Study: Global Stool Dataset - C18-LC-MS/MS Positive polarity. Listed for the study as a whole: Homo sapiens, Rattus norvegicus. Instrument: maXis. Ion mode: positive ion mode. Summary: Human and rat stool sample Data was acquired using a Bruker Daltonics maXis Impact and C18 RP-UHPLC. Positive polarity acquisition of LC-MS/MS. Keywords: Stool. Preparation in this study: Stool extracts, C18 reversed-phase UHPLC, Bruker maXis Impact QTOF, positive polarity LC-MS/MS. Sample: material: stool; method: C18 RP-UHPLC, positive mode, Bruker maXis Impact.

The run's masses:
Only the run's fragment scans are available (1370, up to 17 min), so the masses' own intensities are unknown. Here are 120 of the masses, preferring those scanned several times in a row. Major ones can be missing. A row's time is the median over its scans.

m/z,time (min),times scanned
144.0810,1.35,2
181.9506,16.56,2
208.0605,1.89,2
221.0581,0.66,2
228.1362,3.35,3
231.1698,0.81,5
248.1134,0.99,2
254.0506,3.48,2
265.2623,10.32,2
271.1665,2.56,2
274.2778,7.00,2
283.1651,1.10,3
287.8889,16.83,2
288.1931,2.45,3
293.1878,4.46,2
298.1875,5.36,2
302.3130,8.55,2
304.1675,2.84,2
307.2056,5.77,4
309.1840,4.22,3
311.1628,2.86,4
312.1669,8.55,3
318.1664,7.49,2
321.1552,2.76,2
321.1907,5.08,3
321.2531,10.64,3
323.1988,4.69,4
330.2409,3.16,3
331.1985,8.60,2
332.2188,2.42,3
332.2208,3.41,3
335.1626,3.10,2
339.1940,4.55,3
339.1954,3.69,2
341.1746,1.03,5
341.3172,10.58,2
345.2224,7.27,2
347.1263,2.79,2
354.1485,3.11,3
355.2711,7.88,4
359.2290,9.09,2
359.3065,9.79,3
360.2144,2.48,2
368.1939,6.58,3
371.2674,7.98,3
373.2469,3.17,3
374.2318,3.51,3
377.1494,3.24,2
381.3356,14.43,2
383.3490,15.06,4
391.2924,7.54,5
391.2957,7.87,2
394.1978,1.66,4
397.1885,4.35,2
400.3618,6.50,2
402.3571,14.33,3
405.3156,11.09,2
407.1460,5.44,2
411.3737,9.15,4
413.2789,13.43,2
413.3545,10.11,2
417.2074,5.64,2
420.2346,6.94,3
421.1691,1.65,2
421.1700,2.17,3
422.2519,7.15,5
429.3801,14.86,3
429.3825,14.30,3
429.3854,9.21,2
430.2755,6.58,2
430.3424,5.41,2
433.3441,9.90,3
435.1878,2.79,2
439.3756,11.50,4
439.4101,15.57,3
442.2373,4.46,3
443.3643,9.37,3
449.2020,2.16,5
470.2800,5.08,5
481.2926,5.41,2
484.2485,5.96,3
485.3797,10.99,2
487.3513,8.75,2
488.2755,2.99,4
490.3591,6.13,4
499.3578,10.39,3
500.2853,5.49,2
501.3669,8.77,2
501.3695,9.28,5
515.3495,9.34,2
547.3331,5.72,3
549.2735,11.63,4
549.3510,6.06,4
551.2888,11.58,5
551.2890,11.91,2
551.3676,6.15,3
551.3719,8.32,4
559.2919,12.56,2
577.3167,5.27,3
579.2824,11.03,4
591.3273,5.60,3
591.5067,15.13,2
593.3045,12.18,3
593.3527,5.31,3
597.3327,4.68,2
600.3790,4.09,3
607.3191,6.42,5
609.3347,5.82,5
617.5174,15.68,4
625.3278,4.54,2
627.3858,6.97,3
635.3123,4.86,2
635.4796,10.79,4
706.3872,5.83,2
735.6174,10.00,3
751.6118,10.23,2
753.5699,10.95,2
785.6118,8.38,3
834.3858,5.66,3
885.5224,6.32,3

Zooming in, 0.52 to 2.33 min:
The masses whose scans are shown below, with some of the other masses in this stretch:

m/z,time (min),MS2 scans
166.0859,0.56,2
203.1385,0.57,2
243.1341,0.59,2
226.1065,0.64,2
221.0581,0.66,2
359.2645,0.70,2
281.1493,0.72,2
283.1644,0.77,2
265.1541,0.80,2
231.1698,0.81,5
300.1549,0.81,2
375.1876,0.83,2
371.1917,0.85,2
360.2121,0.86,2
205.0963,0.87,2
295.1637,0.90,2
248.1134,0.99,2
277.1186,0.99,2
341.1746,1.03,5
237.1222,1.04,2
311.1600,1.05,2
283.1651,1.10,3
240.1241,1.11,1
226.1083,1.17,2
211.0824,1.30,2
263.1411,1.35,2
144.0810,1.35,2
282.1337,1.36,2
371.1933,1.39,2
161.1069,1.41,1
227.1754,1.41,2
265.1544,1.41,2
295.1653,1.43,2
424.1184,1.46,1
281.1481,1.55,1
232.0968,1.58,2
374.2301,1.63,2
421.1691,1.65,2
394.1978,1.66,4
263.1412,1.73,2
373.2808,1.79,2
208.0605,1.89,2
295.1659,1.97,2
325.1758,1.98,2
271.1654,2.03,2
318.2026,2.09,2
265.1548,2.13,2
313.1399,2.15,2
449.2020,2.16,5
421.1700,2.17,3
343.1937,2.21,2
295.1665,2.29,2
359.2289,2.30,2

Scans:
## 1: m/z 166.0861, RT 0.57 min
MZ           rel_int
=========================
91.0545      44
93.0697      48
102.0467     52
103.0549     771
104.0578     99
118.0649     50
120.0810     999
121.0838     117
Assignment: C9H11NO2, seen as [M+H]+. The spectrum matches Phenylalanine, NC(Cc1ccccc1)C(=O)O (MSI level 2). Belongs to Carboxylic acids and derivatives.
Fragment ions: 120.0810 C8H10N+ phenylalanine immonium; 118.0649 C8H8N+ (CH4O2 lost); 103.0549 C8H7+ (CH5NO2 lost); 93.0697 C7H9+ (piece *Cc1ccccc1); 91.0545 C7H7+ benzyl/tropylium

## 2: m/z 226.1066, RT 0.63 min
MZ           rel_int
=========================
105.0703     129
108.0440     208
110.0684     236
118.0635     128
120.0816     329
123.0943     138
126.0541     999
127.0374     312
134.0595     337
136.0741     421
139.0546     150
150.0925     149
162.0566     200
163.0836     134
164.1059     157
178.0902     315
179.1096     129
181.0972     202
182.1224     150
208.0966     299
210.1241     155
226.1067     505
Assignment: C11H16NO4+; most likely C11H15NO4 as [M+H]+. No structure assigned. Confidence 0.81.
Fragment ions: 208.0966 C11H14NO3+ (H2O lost); 164.1059 C10H14NO+ (CH2O3 lost); 136.0741 C8H10NO+ (C3H6O3 lost); 134.0595 C8H8NO+ (C3H8O3 lost); 127.0374 C6H7O3+ (C5H9NO lost); 126.0541 C6H8NO2+ (C5H8O2 lost); 120.0816 C8H10N+ (C3H6O4 lost); 118.0635 C8H8N+ (C3H8O4 lost); 108.0440 C6H6NO+ (C5H10O3 lost); 105.0703 C8H9+ (C3H7NO4 lost)

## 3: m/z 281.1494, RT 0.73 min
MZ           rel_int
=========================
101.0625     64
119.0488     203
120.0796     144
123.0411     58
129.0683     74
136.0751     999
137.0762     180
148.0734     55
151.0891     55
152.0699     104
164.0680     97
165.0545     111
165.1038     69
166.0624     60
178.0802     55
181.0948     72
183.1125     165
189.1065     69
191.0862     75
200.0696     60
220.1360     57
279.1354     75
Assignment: C14H21N2O4+; most likely C14H20N2O4 as [M+H]+. No structure assigned. Confidence 0.94. Likely class: Carboxylic acids and derivatives.
Candidates, with the chance of each: CCC=CC(=O)NC(Cc1ccc(O)cc1)C(=O)O as [M+NH4]+ (0.05); 2-(butylcarbamoylamino)-3-(4-hydroxyphenyl)propanoic acid, CCCCNC(=O)NC(Cc1ccc(O)cc1)C(=O)O as [M+H]+ (0.04); CC(C)CNC(=O)NC(Cc1ccc(O)cc1)C(=O)O as [M+H]+ (0.04); CCC(C)NC(=O)NC(Cc1ccc(O)cc1)C(=O)O as [M+H]+ (0.03); none of these (0.84)
Fragment ions: 200.0696 C12H10NO2+; 183.1125 C9H15N2O2+ (C5H6O2 lost); 165.0545 C9H9O3+ (C5H12N2O lost); 152.0699 C8H10NO2+ (C6H11NO2 lost); 136.0751 C8H10NO+ (C6H11NO3 lost); 129.0683 C10H9+ (C4H12N2O4 lost); 123.0411 C2H7N2O4+ (C12H14 lost); 120.0796 C8H10N+ (C6H11NO4 lost); 119.0488 C8H7O+ (C6H14N2O3 lost)

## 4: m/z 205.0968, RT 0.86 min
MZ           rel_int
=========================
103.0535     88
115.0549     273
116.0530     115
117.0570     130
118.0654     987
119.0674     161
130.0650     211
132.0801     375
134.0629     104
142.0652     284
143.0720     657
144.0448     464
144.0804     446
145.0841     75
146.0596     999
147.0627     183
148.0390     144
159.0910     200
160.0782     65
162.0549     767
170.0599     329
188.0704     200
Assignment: Level 3: C11H12N2O2 | [M+H]+ | Tryptophan or isomer | NC(Cc1c[nH]c2ccccc12)C(=O)O. (Organoheterocyclic compounds / Indoles and derivatives).
Fragment ions: 188.0704 C11H10NO2+ (NH3 lost); 170.0599 C11H8NO+ (H2O + NH3 lost); 159.0910 C10H11N2+ (CH2O2 lost); 146.0596 C9H8NO+ (C2H5NO lost); 144.0804 C10H10N+ (CH3NO2 lost); 142.0652 C10H8N+ (CH5NO2 lost); 132.0801 C9H10N+ (C2H3NO2 lost); 130.0650 C9H8N+ (C2H5NO2 lost); 118.0654 C8H8N+ (C3H5NO2 lost); 115.0549 C9H7+ (C2H6N2O2 lost)

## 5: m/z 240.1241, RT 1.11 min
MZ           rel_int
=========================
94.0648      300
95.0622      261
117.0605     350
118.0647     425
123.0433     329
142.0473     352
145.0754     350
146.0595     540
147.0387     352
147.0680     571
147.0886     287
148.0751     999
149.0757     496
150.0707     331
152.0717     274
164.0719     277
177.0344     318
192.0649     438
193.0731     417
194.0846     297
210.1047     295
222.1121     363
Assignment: Formula candidates: C12H18NO4+, score 0.44. Mass differences fit H2O to 222.1121, C6H10O4 to 94.0648. Fragments with one fitting formula: 118.0647 C8H8N+, 94.0648 C6H8N+.

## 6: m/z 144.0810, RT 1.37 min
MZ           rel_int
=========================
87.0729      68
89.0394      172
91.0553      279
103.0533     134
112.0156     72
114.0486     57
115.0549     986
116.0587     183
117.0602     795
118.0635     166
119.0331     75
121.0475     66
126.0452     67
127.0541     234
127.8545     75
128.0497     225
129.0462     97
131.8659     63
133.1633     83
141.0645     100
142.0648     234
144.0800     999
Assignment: The ion is C10H10N+. Confidence 1.00. Likely class: Indoles and derivatives.
Fragment ions: 144.0800 precursor; 128.0497 C9H6N+ (CH4 lost); 127.0541 C10H7+ (NH3 lost); 115.0549 C9H7+ (CH3N lost); 103.0533 C8H7+ (C2H3N lost); 91.0553 C7H7+ (C3H3N lost); 89.0394 C7H5+ (C3H5N lost)

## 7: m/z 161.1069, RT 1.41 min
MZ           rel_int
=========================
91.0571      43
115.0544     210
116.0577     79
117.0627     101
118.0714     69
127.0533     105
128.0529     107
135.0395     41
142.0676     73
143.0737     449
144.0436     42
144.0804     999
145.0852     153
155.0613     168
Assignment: [M+H]+ of C10H12N2, probably Tryptamine, NCCc1c[nH]c2ccccc12. Confidence 0.80. Likely class: Indoles and derivatives.
Candidates for C10H12N2 [M+H]+, with the chance of each: Tryptamine, NCCc1c[nH]c2ccccc12 (0.80); none of these (0.20)
Fragment ions: 144.0804 C10H10N+ (NH3 lost); 115.0544 C9H7+ (CH6N2 lost)

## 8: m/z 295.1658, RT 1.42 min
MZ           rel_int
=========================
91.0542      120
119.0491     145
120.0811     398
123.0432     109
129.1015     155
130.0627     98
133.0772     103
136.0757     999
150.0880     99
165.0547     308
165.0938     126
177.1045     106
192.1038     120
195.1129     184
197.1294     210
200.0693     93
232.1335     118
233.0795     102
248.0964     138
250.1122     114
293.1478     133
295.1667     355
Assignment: C15H23N2O4+; most likely C15H22N2O4 as [M+H]+. No structure assigned. Confidence 0.91. Likely class: Carboxylic acids and derivatives.
Candidates for C15H22N2O4 [M+H]+, with the chance of each: 2-(6-aminohexanoylamino)-3-(4-hydroxyphenyl)propanoic acid, NCCCCCC(=O)NC(Cc1ccc(O)cc1)C(=O)O (0.44); H-Leu-Tyr-OH, CC(C)CC(N)C(=O)NC(Cc1ccc(O)cc1)C(=O)O (0.15); Ile-Tyr, CCC(C)C(N)C(=O)NC(Cc1ccc(O)cc1)C(=O)O (0.05); H-Tyr-Ile-OH, CCC(C)C(NC(=O)C(N)Cc1ccc(O)cc1)C(=O)O (0.04); CC(C)CC(N)C(=O)OC(=O)C(N)Cc1ccc(O)cc1 (0.04); none of these (0.28)
Fragment ions: 295.1667 precursor; 232.1335 C14H18NO2+ (CH5NO2 lost); 200.0693 C12H10NO2+; 197.1294 C10H17N2O2+ (C5H6O2 lost); 195.1129 C10H15N2O2+ (C5H8O2 lost); 165.0547 C9H9O3+ (C6H14N2O lost); 136.0757 C8H10NO+ (C7H13NO3 lost); 129.1015 C6H13N2O+ (C9H10O3 lost); 123.0432 C7H7O2+ (C8H16N2O2 lost); 120.0811 C8H10N+ (C7H13NO4 lost); 119.0491 C8H7O+ (C7H16N2O3 lost); 91.0542 C7H7+

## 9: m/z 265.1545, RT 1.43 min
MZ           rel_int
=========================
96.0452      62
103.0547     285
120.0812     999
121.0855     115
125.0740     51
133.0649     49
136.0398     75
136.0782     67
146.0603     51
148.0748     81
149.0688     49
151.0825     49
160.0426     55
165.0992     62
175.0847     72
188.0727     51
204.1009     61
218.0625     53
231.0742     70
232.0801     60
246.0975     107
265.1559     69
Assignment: C14H21N2O3+; most likely C14H20N2O3 as [M+H]+. No structure assigned. Confidence 0.91. Likely class: Carboxylic acids and derivatives.
Fragment ions: 265.1559 precursor; 204.1009 C12H14NO2+ (C2H7NO lost); 175.0847 C10H11N2O+ (C4H10O2 lost); 148.0748 C9H10NO+ (C5H11NO2 lost); 146.0603 C9H8NO+ (C5H13NO2 lost); 136.0398 C7H6NO2+ (C7H15NO lost); 133.0649 C9H9O+ (C5H12N2O2 lost); 120.0812 C8H10N+ (C6H11NO3 lost); 103.0547 C8H7+ (C6H14N2O3 lost); 96.0452 C5H6NO+ (C9H15NO2 lost)

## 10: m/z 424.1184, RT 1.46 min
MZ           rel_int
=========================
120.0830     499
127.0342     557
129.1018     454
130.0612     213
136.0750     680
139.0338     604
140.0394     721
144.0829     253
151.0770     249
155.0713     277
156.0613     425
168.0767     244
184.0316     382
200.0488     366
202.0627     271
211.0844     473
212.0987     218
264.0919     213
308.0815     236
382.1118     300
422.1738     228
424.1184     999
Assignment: Formula candidates: C18H22N3O7S+, score 0.17.

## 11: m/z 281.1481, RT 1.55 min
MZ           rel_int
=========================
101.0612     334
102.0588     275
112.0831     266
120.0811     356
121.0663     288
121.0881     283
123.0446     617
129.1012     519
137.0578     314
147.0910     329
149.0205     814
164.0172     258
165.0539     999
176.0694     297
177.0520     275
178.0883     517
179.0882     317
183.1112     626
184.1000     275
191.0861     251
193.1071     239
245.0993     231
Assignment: Fragments with one fitting formula: 123.0446 C7H7O2+, 120.0811 C8H10N+.

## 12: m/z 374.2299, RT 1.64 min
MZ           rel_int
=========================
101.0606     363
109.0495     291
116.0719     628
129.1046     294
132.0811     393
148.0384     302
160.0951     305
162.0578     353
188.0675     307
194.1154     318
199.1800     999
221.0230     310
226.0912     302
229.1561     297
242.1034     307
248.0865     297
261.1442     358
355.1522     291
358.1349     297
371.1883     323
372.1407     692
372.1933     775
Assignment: Fragments with one fitting formula: 132.0811 C9H10N+, 101.0606 C5H9O2+.

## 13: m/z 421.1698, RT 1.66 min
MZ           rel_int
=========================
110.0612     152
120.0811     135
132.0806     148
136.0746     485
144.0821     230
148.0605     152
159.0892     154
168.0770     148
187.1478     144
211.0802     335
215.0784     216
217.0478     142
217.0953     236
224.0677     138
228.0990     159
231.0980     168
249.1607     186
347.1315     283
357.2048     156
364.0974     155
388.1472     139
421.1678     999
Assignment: Fragments with one fitting formula: 132.0806 C9H10N+, 120.0811 C8H10N+.

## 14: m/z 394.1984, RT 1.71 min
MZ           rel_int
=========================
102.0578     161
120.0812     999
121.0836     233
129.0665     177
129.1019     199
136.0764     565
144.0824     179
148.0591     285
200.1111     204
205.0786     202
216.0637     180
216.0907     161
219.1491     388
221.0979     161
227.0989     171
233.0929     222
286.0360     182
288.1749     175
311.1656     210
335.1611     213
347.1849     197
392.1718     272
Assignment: Fragments with one fitting formula: 136.0764 C8H10NO+, 120.0812 C8H10N+.

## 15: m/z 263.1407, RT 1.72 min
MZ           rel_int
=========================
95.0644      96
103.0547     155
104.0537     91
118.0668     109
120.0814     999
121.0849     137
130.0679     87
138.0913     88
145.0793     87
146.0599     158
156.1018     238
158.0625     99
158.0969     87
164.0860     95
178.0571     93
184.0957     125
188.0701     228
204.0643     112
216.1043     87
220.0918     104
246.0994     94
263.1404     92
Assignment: Best ion formula, uncertain: C14H19N2O3+. A better scan would help confirm this. Confidence 0.70.
Fragment ions: 263.1404 precursor; 204.0643 C11H10NO3+ (C3H9N lost); 188.0701 C11H10NO2+ (C3H9NO lost); 184.0957 C9H14NO3+ (C5H5N lost); 158.0969 C11H12N+ (C3H7NO3 lost); 156.1018 C8H14NO2+ (C6H5NO lost); 146.0599 C9H8NO+ (C5H11NO2 lost); 138.0913 C8H12NO+ (C6H7NO2 lost); 120.0814 C8H10N+ (C6H9NO3 lost); 103.0547 C8H7+ (C6H12N2O3 lost)

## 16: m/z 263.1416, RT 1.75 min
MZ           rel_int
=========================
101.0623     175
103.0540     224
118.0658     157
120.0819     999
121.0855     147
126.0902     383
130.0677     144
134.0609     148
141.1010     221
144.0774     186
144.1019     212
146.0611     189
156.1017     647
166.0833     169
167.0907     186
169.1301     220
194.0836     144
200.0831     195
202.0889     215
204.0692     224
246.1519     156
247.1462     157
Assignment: Mass differences fit C3H9N to 204.0692. Fragments with one fitting formula: 118.0658 C8H8N+, 103.0540 C8H7+.

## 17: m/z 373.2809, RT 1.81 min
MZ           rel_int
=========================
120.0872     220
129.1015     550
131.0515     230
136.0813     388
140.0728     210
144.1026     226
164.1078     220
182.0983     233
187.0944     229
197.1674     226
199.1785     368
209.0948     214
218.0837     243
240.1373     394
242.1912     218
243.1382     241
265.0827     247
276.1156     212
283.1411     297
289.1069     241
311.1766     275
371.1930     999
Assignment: Fragments with one fitting formula: 164.1078 C10H14NO+, 144.1026 C7H14NO2+.

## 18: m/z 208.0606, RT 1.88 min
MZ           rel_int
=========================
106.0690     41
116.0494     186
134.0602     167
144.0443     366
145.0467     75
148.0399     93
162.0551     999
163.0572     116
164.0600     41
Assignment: C10H10NO4+; most likely C10H9NO4 as [M+H]+. No structure assigned. Confidence 0.98. Likely class: Indoles and derivatives.
Candidates for C10H9NO4 [M+H]+, with the chance of each: 2-(7-hydroxy-2-oxo-1,3-dihydroindol-3-yl)acetic acid, O=C(O)CC1C(=O)Nc2c(O)cccc21 (0.14); 2-(6-hydroxy-2-oxo-1,3-dihydroindol-3-yl)acetic acid, O=C(O)CC1C(=O)Nc2cc(O)ccc21 (0.05); 2-(5-hydroxy-2-oxo-1,3-dihydroindol-3-yl)acetic acid, O=C(O)CC1C(=O)Nc2ccc(O)cc21 (in silico) (0.03); none of these (0.78)
Fragment ions: 162.0551 C9H8NO2+ (CH2O2 lost); 148.0399 C8H6NO2+ (C2H4O2 lost); 144.0443 C9H6NO+ (CH2O2 + H2O lost); 134.0602 C8H8NO+ (C2H2O3 lost); 116.0494 C8H6N+ (C2H4O4 lost)

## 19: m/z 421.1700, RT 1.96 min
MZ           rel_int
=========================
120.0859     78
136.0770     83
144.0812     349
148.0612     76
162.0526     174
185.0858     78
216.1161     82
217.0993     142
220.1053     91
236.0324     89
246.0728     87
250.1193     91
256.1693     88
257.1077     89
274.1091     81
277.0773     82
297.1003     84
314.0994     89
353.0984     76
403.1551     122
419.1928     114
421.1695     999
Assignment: Fragments with one fitting formula: 144.0812 C10H10N+.

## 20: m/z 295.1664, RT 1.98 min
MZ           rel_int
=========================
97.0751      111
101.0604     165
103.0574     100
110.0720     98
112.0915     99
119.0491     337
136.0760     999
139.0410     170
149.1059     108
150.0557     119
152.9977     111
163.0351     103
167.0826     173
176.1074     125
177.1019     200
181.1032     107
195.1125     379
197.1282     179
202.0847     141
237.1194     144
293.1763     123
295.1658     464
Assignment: Best ion formula, uncertain: C15H23N2O4+. Confidence 0.59.
Fragment ions: 295.1658 precursor; 202.0847 C12H12NO2+; 197.1282 C10H17N2O2+ (C5H6O2 lost); 195.1125 C10H15N2O2+ (C5H8O2 lost); 177.1019 C10H13N2O+ (C5H10O3 lost); 176.1074 C11H14NO+ (C4H9NO3 lost); 150.0557 C8H8NO2+ (C7H15NO2 lost); 149.1059 C9H13N2+ (C6H10O4 lost); 136.0760 C8H10NO+ (C7H13NO3 lost); 119.0491 C8H7O+ (C7H16N2O3 lost); 101.0604 C5H9O2+ (C10H14N2O2 lost); 97.0751 C5H9N2+ (C10H14O4 lost)

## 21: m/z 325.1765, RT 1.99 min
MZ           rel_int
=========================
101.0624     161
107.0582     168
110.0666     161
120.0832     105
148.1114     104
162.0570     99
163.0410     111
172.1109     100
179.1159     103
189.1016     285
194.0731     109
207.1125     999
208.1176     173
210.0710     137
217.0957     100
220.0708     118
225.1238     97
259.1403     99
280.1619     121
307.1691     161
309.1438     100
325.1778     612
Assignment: Best ion formula, uncertain: C16H25N2O5+. A better scan would help confirm this. Confidence 0.68.
Fragment ions: 325.1778 precursor; 309.1438 C15H21N2O5+ (CH4 lost); 225.1238 C11H17N2O3+ (C5H8O2 lost); 207.1125 C11H15N2O2+ (C5H10O3 lost); 189.1016 C11H13N2O+ (C5H12O4 lost); 179.1159 C10H15N2O+ (C6H10O4 lost); 172.1109 C12H14N+ (C4H11NO5 lost); 148.1114 C10H14N+ (C6H11NO5 lost)

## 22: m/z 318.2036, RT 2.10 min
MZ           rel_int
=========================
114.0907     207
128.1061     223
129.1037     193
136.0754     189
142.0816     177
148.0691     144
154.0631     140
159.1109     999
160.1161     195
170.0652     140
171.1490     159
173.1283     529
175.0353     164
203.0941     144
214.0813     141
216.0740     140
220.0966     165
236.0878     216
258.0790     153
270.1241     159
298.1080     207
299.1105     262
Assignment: Best ion formula, uncertain: C14H28N3O5+. A better scan would help confirm this. Some main peaks are unassigned, so the spectrum may be mixed.

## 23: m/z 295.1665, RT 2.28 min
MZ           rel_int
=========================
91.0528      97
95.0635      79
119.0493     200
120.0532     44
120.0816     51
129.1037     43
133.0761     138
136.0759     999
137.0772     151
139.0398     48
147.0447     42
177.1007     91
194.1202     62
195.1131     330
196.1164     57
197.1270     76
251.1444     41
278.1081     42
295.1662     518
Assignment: C15H23N2O4+; most likely C15H22N2O4 as [M+H]+. No structure assigned. Confidence 0.73. Likely class: Carboxylic acids and derivatives.
Candidates for C15H22N2O4 [M+H]+, with the chance of each: H-Tyr-Ile-OH, CCC(C)C(NC(=O)C(N)Cc1ccc(O)cc1)C(=O)O (0.08); 2-(6-aminohexanoylamino)-3-(4-hydroxyphenyl)propanoic acid, NCCCCCC(=O)NC(Cc1ccc(O)cc1)C(=O)O (0.08); H-Tyr-Leu-OH, CC(C)CC(NC(=O)C(N)Cc1ccc(O)cc1)C(=O)O (0.04); none of these (0.80)
Fragment ions: 295.1662 precursor; 197.1270 C10H17N2O2+ (C5H6O2 lost); 195.1131 C10H15N2O2+ (C5H8O2 lost); 177.1007 C10H13N2O+ (C5H10O3 lost); 147.0447 C9H7O2+ (C6H16N2O2 lost); 139.0398 C7H7O3+ (C8H16N2O lost); 136.0759 C8H10NO+ (C7H13NO3 lost); 133.0761 C8H9N2+ (C7H14O4 lost); 120.0816 C8H10N+ (C7H13NO4 lost); 119.0493 C8H7O+ (C7H16N2O3 lost); 91.0528 C7H7+

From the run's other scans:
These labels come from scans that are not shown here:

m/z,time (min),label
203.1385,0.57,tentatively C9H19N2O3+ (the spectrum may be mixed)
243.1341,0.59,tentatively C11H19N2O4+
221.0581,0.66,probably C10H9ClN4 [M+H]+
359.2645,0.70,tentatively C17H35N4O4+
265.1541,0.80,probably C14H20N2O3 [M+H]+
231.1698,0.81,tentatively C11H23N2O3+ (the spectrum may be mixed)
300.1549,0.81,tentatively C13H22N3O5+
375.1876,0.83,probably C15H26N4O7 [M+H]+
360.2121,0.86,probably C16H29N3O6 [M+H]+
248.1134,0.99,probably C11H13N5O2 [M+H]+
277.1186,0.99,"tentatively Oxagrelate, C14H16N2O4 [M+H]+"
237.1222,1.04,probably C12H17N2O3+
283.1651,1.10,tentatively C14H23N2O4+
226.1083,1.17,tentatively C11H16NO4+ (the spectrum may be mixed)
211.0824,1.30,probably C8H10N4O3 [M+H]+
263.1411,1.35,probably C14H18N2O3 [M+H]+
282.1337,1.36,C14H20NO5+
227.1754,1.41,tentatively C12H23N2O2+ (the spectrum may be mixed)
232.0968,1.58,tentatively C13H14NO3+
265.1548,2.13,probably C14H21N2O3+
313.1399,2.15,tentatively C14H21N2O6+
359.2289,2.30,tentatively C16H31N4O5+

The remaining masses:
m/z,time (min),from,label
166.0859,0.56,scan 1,"putatively Phenylalanine, C9H11NO2 [M+H]+"
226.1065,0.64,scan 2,probably C11H15NO4 [M+H]+
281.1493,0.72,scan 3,probably C14H20N2O4 [M+H]+
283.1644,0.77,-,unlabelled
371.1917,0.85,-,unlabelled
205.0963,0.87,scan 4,"tentatively Tryptophan or an isomer, C11H12N2O2 [M+H]+"
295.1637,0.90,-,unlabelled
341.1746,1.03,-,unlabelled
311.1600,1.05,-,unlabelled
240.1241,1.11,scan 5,unlabelled
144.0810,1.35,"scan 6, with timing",probably [M+H-NH3]+ of the molecule that gives 161.1069 (likely Tryptamine)
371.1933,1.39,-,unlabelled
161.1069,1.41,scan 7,"likely Tryptamine, C10H12N2 [M+H]+"
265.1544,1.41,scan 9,probably C14H20N2O3 [M+H]+
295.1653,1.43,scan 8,probably C15H22N2O4 [M+H]+
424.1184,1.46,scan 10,unlabelled
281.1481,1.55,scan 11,unlabelled
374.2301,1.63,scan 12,unlabelled
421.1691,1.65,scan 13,unlabelled
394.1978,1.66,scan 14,unlabelled
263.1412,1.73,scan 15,tentatively C14H19N2O3+
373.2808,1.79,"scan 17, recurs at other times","unlabelled (perhaps background, or a peak's tail)"
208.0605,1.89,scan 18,probably C10H9NO4 [M+H]+
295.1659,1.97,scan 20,tentatively C15H23N2O4+
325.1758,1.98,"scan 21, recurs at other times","tentatively C16H25N2O5+ (perhaps background, or a peak's tail)"
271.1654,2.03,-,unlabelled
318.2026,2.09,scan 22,tentatively C14H28N3O5+ (the spectrum may be mixed)
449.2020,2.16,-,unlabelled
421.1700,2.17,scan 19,unlabelled
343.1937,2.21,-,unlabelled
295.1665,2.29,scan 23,probably C15H22N2O4 [M+H]+

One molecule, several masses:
- At 1.41 min, 2 masses probably come from one molecule, likely Tryptamine (C10H12N2): 161.1069 [M+H]+ and 144.0810 [M+H-NH3]+.